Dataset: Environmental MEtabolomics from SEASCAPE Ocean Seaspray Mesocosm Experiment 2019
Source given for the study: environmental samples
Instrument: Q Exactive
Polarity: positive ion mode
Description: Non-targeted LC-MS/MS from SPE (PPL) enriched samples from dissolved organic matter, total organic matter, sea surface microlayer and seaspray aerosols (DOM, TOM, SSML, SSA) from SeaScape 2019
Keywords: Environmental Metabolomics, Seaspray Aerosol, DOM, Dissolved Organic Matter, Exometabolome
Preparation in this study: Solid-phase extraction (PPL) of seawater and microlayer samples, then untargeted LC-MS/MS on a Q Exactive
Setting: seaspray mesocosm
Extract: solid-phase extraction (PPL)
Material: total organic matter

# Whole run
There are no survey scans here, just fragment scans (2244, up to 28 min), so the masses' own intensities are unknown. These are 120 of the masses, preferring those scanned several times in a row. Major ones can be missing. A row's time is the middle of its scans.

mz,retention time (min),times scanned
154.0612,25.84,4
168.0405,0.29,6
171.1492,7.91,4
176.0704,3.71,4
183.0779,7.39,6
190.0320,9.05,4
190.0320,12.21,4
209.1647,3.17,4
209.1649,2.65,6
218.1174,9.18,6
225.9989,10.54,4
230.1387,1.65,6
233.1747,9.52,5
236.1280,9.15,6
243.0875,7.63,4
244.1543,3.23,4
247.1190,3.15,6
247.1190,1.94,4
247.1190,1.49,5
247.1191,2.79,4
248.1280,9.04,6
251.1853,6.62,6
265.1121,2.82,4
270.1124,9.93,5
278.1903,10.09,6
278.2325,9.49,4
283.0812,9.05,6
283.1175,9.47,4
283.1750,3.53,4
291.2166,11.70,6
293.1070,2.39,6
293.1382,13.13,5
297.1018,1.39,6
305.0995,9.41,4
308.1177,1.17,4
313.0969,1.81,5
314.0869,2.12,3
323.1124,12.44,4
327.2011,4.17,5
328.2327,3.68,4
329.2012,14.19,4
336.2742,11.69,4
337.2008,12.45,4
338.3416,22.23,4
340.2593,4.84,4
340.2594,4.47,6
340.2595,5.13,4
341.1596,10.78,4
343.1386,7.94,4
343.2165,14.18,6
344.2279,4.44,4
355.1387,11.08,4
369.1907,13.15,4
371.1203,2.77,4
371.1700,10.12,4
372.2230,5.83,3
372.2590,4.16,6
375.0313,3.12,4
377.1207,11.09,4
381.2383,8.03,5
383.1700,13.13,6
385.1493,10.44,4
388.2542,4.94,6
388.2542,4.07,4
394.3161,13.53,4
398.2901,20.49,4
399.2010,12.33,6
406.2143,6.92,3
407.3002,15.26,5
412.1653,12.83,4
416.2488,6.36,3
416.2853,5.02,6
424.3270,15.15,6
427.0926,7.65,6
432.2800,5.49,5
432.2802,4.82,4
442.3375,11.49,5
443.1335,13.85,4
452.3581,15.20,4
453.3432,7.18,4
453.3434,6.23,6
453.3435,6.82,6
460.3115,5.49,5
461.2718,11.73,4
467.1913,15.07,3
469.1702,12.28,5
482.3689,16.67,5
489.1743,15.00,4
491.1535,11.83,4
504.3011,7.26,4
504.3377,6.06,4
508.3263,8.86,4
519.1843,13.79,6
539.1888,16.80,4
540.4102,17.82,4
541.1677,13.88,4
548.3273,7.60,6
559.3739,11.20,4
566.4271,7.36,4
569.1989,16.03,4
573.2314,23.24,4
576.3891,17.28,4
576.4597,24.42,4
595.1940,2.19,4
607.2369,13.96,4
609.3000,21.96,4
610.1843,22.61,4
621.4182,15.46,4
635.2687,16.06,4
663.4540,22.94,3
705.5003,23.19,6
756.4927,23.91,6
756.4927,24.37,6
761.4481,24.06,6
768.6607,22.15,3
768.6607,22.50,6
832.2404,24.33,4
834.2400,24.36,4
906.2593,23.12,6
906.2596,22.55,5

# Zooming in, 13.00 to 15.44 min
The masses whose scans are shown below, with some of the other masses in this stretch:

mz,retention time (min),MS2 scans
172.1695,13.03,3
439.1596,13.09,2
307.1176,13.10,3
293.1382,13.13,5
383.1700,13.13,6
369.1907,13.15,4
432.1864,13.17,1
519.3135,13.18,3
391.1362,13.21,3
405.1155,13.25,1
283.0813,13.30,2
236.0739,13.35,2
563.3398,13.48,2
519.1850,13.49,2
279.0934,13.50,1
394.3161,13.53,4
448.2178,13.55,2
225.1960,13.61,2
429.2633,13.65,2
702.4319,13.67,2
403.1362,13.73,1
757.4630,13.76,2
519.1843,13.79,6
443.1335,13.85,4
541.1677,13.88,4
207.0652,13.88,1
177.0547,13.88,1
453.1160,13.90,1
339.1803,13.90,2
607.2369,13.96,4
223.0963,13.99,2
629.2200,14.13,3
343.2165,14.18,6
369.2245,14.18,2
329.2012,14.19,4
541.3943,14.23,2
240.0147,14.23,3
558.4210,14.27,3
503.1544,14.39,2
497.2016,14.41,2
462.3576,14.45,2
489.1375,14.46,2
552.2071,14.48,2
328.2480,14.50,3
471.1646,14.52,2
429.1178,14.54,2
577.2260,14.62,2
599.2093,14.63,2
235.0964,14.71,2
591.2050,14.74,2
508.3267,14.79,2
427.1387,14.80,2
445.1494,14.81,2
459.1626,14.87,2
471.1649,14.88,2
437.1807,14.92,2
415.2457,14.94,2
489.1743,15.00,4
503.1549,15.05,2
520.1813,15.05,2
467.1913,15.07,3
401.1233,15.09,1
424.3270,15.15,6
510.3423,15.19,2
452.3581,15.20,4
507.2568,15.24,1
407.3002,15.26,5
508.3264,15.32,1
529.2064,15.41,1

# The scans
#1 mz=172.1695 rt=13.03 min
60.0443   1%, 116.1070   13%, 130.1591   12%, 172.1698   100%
Likely N,N-Dibutylacetamide, CCCCN(CCCC)C(C)=O (C10H21NO, [M+H]+). Confidence 0.71.
Assigned peaks:
- 60.0443 C2H6NO+
- 116.1070 C6H14NO+ loss of C4H8
- 130.1591 C8H20N+ loss of C2H2O
- 172.1698 C10H22NO+ precursor
Possible structures for C10H21NO [M+H]+ (probability):
- N,N-Dibutylacetamide, CCCCN(CCCC)C(C)=O 0.71
- something else 0.29

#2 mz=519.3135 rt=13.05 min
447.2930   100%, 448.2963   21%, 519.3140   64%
Ion C24H48NaO10+, likely [M+Na]+ of C24H48O10; structure open. Confidence 0.85. Likely class: Carboxylic acids and derivatives.
Assigned peaks:
- 447.2930 C21H44NaO8+ loss of C3H4O2
- 519.3140 C24H48NaO10+ precursor
Possible structures for C24H48O10 [M+Na]+ (probability):
- CC(O)COC(C)COC(C)COC(C)COC(C)COC(C)COC(C)COCCC(=O)O 0.22
- CC(O)COC(C)COC(C)COC(C)COC(C)COC(C)COC(C)COC(C)C(=O)O (in silico) 0.04
- CCCCCCCOCCOCCOCCOCCOCCOCCOCCOCCC(=O)O 0.03
- CC(CO)OCC(C)OCC(C)OCC(C)OCC(C)OCC(C)OCC(C)OCCC(=O)O (in silico) 0.03
- something else 0.68

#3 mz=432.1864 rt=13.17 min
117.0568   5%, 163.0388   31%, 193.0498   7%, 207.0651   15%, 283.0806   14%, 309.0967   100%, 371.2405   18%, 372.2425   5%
Ion C19H30NO10+, likely [M+NH4]+ of C19H26O10; structure open.

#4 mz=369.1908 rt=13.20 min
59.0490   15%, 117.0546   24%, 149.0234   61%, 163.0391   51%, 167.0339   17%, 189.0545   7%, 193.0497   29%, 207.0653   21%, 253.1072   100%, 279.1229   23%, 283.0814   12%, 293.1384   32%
Ion C19H29O7+, likely [M+H]+ of C19H28O7; structure open. Confidence 0.77.
Assigned peaks:
- 59.0490 C3H7O+
- 117.0546 C5H9O3+
- 149.0234 C8H5O3+
- 163.0391 C9H7O3+
- 167.0339 C8H7O4+
- 189.0545 C11H9O3+
- 193.0497 C10H9O4+
- 207.0653 C11H11O4+
- 253.1072 C13H17O5+
- 279.1229 C15H19O5+ loss of C4H10O2
- 283.0814 C13H15O7+ loss of C6H14
- 293.1384 C16H21O5+ loss of C3H8O2

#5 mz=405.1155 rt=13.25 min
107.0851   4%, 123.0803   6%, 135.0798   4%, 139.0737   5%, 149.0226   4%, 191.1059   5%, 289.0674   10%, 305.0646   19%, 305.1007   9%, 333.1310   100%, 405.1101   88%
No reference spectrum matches. Formula: undetermined. Low-mass fragments fit 123.0803 C8H11O+.

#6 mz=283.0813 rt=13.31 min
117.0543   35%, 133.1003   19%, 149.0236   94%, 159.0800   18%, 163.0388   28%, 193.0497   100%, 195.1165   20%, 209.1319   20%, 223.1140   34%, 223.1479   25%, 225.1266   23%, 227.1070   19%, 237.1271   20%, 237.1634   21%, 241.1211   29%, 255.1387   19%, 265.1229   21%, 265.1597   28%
Ion C13H15O7+, likely [M+H]+ of C13H14O7; structure open.

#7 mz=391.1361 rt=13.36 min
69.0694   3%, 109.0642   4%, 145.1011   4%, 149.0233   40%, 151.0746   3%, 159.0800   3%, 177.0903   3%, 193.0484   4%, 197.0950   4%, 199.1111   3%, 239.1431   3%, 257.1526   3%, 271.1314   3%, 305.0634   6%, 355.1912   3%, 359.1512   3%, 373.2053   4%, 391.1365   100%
Ion formula probably C18H24NaO8+. Confidence 0.84.
Assigned peaks:
- 69.0694 C5H9+
- 109.0642 C7H9O+
- 145.1011 C11H13+
- 149.0233 C8H5O3+
- 151.0746 C9H11O2+
- 159.0800 C11H11O+
- 177.0903 C11H13O2+
- 193.0484 C10H9O4+
- 197.0950 C14H13O+
- 199.1111 C14H15O+
- 239.1431 C17H19O+
- 305.0634 C13H14NaO7+ loss of C5H10O
- 391.1365 C18H24NaO8+ precursor

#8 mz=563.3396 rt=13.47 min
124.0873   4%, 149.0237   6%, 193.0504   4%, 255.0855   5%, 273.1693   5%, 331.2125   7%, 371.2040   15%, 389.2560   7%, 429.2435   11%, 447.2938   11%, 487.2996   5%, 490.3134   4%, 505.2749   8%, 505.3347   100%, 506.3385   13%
Ion C26H52NaO11+, likely [M+Na]+ of C26H52O11; structure open. Confidence 0.78.
Assigned peaks:
- 149.0237 C8H5O3+
- 193.0504 C10H9O4+
- 255.0855 C12H15O6+
- 273.1693 C14H25O5+
- 371.2040 C17H32NaO7+
- 505.3347 C24H50NaO9+ loss of C2H2O2
Possible structures for C26H52O11 [M+Na]+ (probability):
- CC(O)COC(C)COC(C)COC(C)COC(C)COC(C)COC(C)COC(C)COCC(=O)O (in silico) 0.09
- CC(CO)OCC(C)OCC(C)OCC(C)OCC(C)OCC(C)OCC(C)OCC(C)OCC(=O)O (in silico) 0.06
- something else 0.85

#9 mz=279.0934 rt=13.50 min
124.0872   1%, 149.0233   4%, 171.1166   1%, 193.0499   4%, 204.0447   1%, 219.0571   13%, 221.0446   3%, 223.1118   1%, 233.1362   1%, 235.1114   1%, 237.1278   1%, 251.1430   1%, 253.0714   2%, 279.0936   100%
Ion formula C18H16OP+; adduct and structure open.

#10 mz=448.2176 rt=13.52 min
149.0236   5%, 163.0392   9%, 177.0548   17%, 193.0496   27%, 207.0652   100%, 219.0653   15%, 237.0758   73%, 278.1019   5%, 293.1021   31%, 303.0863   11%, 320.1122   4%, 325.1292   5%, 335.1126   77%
Ion formula probably C20H34NO10+. Confidence 0.53.
Assigned peaks:
- 149.0236 C8H5O3+
- 163.0392 C9H7O3+
- 177.0548 C10H9O3+
- 193.0496 C10H9O4+
- 207.0652 C11H11O4+
- 219.0653 C12H11O4+
- 237.0758 C12H13O5+
- 335.1126 C17H19O7+

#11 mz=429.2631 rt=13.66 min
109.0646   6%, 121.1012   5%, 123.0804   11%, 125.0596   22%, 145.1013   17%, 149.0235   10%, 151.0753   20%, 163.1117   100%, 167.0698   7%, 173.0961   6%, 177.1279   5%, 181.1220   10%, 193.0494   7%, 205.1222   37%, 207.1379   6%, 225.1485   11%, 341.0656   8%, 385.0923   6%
Ion formula probably C26H37O5+. Confidence 0.65.
Assigned peaks:
- 109.0646 C7H9O+
- 121.1012 C9H13+
- 123.0804 C8H11O+
- 125.0596 C7H9O2+
- 145.1013 C11H13+
- 149.0235 C8H5O3+
- 151.0753 C9H11O2+
- 163.1117 C11H15O+
- 167.0698 C9H11O3+
- 173.0961 C12H13O+
- 177.1279 C12H17O+
- 181.1220 C11H17O2+
- 193.0494 C10H9O4+
- 205.1222 C13H17O2+
- 207.1379 C13H19O2+
- 225.1485 C13H21O3+

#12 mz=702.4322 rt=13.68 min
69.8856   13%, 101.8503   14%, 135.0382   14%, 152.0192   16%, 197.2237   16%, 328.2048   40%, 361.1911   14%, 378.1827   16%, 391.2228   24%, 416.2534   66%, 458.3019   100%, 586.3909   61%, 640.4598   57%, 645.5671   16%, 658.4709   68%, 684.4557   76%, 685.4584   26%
Ion formula probably C38H60N3O9+. This scan alone may not settle the call.

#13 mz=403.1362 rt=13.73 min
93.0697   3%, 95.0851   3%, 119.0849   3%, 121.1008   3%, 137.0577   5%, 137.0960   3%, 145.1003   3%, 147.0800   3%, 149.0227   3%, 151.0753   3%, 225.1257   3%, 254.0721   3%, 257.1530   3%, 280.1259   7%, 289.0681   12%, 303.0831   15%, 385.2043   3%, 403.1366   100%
Ion C19H24NaO8+, likely [M+Na]+ of C19H24O8; structure open. Confidence 0.82.
Assigned peaks:
- 93.0697 C7H9+
- 95.0851 C7H11+
- 119.0849 C9H11+
- 121.1008 C9H13+
- 137.0577 C6H10NaO2+
- 137.0960 C9H13O+
- 145.1003 C11H13+
- 147.0800 C10H11O+
- 149.0227 C8H5O3+
- 151.0753 C9H11O2+
- 225.1257 C14H18NaO+
- 257.1530 C17H21O2+
- 289.0681 C13H14NaO6+
- 303.0831 C14H16NaO6+
- 403.1366 C19H24NaO8+ precursor
Possible structures for C19H24O8 [M+Na]+ (probability):
- O=C(O)CCCCCOC(=O)c1ccc(C(=O)OCCCCC(=O)O)cc1 (in silico) 0.11
- something else 0.89

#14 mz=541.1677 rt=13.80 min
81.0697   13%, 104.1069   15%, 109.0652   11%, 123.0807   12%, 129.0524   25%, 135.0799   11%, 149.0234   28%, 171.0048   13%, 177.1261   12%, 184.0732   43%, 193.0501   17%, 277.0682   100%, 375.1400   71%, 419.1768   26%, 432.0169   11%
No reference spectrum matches. Formula: undetermined. Low-mass fragments fit 135.0799 C9H11O+, 123.0807 C8H11O+, 109.0652 C7H9O+, 104.1069 C5H14NO+, 81.0697 C6H9+. Often a marker: 104.1069 (choline); isomers are possible.

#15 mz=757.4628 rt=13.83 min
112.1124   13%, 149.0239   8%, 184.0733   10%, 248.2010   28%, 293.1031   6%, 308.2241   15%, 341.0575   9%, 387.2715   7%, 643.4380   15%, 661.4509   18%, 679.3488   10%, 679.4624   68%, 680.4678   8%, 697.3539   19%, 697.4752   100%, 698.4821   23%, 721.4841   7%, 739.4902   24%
Ion formula probably C42H65N2O10+. This scan alone may not settle the call.

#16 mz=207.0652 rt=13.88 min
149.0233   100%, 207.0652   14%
Ion formula C11H11O4+; adduct and structure open. This scan alone may not settle the call. Confidence 0.97.
Assigned peaks:
- 149.0233 C8H5O3+ loss of C3H6O
- 207.0652 C11H11O4+ precursor

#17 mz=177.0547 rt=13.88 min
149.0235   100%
Tentatively Monoethyl phthalate, CCOC(=O)c1ccccc1C(=O)O (C10H10O4, [M+H-H2O]+). Confidence 0.63.
Assigned peaks:
- 149.0235 C8H5O3+ loss of C2H4
Possible structures for C10H10O4 [M+H-H2O]+ (probability):
- Monoethyl phthalate, CCOC(=O)c1ccccc1C(=O)O 0.63
- something else 0.37

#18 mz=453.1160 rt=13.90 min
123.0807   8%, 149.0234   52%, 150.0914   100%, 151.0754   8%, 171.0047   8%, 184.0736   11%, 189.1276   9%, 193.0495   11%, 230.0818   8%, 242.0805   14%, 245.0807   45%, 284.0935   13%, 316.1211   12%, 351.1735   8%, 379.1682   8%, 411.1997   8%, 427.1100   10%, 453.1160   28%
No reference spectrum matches. Formula: undetermined. Low-mass fragments fit 151.0754 C9H11O2+, 150.0914 C9H12NO+, 123.0807 C8H11O+.

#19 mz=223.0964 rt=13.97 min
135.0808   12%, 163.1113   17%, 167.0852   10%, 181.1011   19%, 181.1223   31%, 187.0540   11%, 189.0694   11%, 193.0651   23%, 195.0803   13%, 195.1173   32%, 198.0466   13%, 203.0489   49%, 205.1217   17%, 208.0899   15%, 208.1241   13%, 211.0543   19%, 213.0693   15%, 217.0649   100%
Ion formula C12H15O4+; adduct and structure open. This scan alone may not settle the call.

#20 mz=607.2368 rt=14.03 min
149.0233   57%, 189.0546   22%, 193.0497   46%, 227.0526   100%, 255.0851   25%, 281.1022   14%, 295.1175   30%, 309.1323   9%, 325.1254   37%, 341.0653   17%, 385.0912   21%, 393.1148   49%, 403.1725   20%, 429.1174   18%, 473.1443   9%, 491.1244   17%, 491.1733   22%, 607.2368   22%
Ion formula probably C28H40NaO13+. This scan alone may not settle the call. Confidence 0.66.
Assigned peaks:
- 149.0233 C8H5O3+
- 189.0546 C11H9O3+
- 193.0497 C10H9O4+
- 227.0526 C8H12NaO6+
- 281.1022 C14H17O6+
- 295.1175 C15H19O6+
- 309.1323 C16H21O6+
- 325.1254 C14H22NaO7+
- 393.1148 C17H22NaO9+
- 403.1725 C20H28NaO7+
- 491.1733 C19H32NaO13+
- 607.2368 C28H40NaO13+ precursor

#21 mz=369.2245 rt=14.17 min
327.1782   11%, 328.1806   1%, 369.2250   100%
Ion C18H34NaO6+, likely [M+Na]+ of C18H34O6; structure open. Confidence 0.79.
Assigned peaks:
- 327.1782 C15H28NaO6+ loss of C3H6
- 369.2250 C18H34NaO6+ precursor

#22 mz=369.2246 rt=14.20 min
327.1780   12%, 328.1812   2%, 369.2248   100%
Ion C18H34NaO6+, likely [M+Na]+ of C18H34O6; structure open. Confidence 0.79.
Assigned peaks:
- 327.1780 C15H28NaO6+ loss of C3H6
- 369.2248 C18H34NaO6+ precursor

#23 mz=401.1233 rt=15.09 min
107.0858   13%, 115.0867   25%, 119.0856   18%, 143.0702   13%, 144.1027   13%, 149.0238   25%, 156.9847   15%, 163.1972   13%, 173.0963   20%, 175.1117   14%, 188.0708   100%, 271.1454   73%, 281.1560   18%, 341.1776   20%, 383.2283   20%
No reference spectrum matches. Candidate ion formulas, none certain: C14H21N6O6S+ 0.14. Low-mass fragments fit 143.0702 C7H11O3+, 119.0856 C9H11+, 115.0867 C5H11N2O+, 107.0858 C8H11+.

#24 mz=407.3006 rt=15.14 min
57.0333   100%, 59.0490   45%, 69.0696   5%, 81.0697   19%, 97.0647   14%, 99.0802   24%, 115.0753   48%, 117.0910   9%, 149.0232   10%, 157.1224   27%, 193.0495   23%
Tentatively C=CCOCC(C)OCC(C)OCC(C)OCC(C)OCC(C)OCC(C)O (C21H42O7, [M+H]+). Confidence 0.55.
Assigned peaks:
- 57.0333 C3H5O+
- 59.0490 C3H7O+
- 69.0696 C5H9+
- 81.0697 C6H9+
- 97.0647 C6H9O+
- 99.0802 C6H11O+
- 115.0753 C6H11O2+
- 117.0910 C6H13O2+
- 157.1224 C9H17O2+
Possible structures for C21H42O7 [M+H]+ (probability):
- C=CCOCC(C)OCC(C)OCC(C)OCC(C)OCC(C)OCC(C)O 0.55
- something else 0.45

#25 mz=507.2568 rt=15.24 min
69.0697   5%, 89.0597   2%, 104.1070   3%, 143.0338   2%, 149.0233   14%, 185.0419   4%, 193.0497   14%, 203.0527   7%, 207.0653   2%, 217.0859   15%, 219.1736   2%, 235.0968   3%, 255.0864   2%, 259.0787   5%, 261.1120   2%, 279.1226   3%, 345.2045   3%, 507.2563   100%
Ion formula probably C25H40NaO9+. This ion alone may not settle the call. Confidence 0.56.
Assigned peaks:
- 69.0697 C5H9+
- 89.0597 C4H9O2+
- 143.0338 C6H7O4+
- 149.0233 C8H5O3+
- 185.0419 C6H10NaO5+
- 193.0497 C10H9O4+
- 203.0527 C6H12NaO6+
- 207.0653 C11H11O4+
- 217.0859 C13H13O3+
- 219.1736 C15H23O+
- 235.0968 C13H15O4+
- 255.0864 C12H15O6+
- 259.0787 C9H16NaO7+
- 261.1120 C15H17O4+
- 279.1226 C15H19O5+
- 345.2045 C19H30NaO4+
- 507.2563 C25H40NaO9+ precursor

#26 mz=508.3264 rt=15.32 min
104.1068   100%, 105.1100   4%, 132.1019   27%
Likely CCC=CCC=CCC=CCC=CCC=CCC(=O)OCC(O)COC(OCC[N+](C)(C)C)C(=O)[O-] or a close isomer (C28H45NO7, [M+H]+). Confidence 0.71.
Assigned peaks:
- 104.1068 C5H14NO+
- 132.1019 C6H14NO2+

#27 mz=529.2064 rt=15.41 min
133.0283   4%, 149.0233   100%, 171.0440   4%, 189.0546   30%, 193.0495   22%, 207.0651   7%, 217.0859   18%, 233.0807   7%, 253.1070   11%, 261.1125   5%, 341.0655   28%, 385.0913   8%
Ion formula probably C28H33O10+. Confidence 0.75.
Assigned peaks:
- 133.0283 C8H5O2+
- 149.0233 C8H5O3+
- 171.0440 C11H7O2+
- 189.0546 C11H9O3+
- 193.0495 C10H9O4+
- 207.0651 C11H11O4+
- 217.0859 C13H13O3+
- 233.0807 C13H13O4+
- 253.1070 C13H17O5+
- 261.1125 C15H17O4+
- 341.0655 C18H13O7+
- 385.0913 C20H17O8+

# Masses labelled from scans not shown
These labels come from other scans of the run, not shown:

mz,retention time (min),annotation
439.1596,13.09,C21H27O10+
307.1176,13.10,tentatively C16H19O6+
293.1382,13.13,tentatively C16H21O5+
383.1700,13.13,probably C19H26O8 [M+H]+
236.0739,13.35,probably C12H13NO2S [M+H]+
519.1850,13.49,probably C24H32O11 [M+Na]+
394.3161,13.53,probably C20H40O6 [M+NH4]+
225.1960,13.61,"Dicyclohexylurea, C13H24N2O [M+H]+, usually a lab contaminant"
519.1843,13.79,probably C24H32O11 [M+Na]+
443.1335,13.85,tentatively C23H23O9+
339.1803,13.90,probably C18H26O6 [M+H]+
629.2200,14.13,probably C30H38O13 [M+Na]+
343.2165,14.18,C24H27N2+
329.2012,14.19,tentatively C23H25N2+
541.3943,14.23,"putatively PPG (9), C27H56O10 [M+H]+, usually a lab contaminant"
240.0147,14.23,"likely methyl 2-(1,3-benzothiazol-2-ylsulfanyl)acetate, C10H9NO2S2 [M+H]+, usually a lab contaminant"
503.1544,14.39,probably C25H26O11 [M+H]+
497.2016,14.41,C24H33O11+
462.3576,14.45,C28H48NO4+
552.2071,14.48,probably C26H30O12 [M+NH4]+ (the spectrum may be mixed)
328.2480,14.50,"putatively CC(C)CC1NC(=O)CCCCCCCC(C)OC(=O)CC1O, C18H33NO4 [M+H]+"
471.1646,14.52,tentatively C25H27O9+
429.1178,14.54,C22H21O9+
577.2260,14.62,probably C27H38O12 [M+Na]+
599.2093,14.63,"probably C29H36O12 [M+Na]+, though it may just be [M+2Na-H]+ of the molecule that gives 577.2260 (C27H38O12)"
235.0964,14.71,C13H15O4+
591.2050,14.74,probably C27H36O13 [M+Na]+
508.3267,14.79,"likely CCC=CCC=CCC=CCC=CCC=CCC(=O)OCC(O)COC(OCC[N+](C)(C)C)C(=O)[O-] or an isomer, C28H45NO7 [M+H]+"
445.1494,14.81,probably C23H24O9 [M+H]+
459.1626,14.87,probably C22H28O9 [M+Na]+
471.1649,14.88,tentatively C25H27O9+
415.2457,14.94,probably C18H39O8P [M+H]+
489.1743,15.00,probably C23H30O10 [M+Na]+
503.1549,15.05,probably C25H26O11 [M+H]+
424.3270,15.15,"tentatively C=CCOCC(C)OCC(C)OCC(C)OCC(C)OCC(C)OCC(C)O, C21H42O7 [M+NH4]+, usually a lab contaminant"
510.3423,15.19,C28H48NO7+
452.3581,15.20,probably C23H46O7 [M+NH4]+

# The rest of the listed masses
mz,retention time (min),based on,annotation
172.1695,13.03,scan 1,"likely N,N-Dibutylacetamide, C10H21NO [M+H]+, usually a lab contaminant"
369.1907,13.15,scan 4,probably C19H28O7 [M+H]+
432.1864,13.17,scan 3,probably C19H26O10 [M+NH4]+
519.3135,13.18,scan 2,probably C24H48O10 [M+Na]+
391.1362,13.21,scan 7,tentatively C18H24NaO8+
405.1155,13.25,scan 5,unlabelled
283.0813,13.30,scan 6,probably C13H14O7 [M+H]+
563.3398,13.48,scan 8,probably C26H52O11 [M+Na]+
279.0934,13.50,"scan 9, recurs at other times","probably C18H16OP+ (perhaps background, or a peak's tail)"
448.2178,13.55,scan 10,tentatively C20H34NO10+
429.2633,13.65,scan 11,tentatively C26H37O5+
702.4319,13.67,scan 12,tentatively C38H60N3O9+
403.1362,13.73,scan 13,probably C19H24O8 [M+Na]+
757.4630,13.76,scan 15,tentatively C42H65N2O10+
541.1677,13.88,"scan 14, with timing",probably [M+2Na-H]+ of the molecule that gives 519.1843 (C24H32O11)
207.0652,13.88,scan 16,probably C11H11O4+
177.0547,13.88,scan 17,"tentatively Monoethyl phthalate, C10H10O4 [M+H-H2O]+, usually a lab contaminant"
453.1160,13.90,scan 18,unlabelled
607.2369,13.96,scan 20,tentatively C28H40NaO13+
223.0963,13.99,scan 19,probably C12H15O4+
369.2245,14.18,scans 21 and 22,probably C18H34O6 [M+Na]+
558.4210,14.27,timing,"probably [M+NH4]+ of the molecule that gives 541.3943 (putatively PPG (9)), usually a lab contaminant"
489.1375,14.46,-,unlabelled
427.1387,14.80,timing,probably [M+H-H2O]+ of the molecule that gives 445.1494 (C23H24O9)
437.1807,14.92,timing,probably [M+H]+ of the molecule that gives 459.1626 (C22H28O9)
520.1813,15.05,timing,probably [M+NH4]+ of the molecule that gives 503.1549 (C25H26O11)
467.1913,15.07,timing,probably [M+H]+ of the molecule that gives 489.1743 (C23H30O10)
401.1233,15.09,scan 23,unlabelled
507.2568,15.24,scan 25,tentatively C25H40NaO9+
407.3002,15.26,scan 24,"tentatively C=CCOCC(C)OCC(C)OCC(C)OCC(C)OCC(C)OCC(C)O, C21H42O7 [M+H]+, usually a lab contaminant"
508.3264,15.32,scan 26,"likely CCC=CCC=CCC=CCC=CCC=CCC(=O)OCC(O)COC(OCC[N+](C)(C)C)C(=O)[O-] or an isomer, C28H45NO7 [M+H]+"
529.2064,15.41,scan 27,tentatively C28H33O10+

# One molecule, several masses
- At 13.79 min, 2 masses probably come from one molecule, C24H32O11: 519.1843 [M+Na]+ and 541.1677 [M+2Na-H]+.
- At 14.23 min, 2 masses probably come from one molecule, putatively PPG (9) (C27H56O10), usually a lab contaminant: 541.3943 [M+H]+ and 558.4210 [M+NH4]+.
- At 14.81 min, 2 masses probably come from one molecule, C23H24O9: 445.1494 [M+H]+ and 427.1387 [M+H-H2O]+.
- At 14.87 min, 2 masses probably come from one molecule, C22H28O9: 459.1626 [M+Na]+ and 437.1807 [M+H]+.
- At 15.00 min, 2 masses probably come from one molecule, C23H30O10: 489.1743 [M+Na]+ and 467.1913 [M+H]+.
- At 15.05 min, 2 masses probably come from one molecule, C25H26O11: 503.1549 [M+H]+ and 520.1813 [M+NH4]+.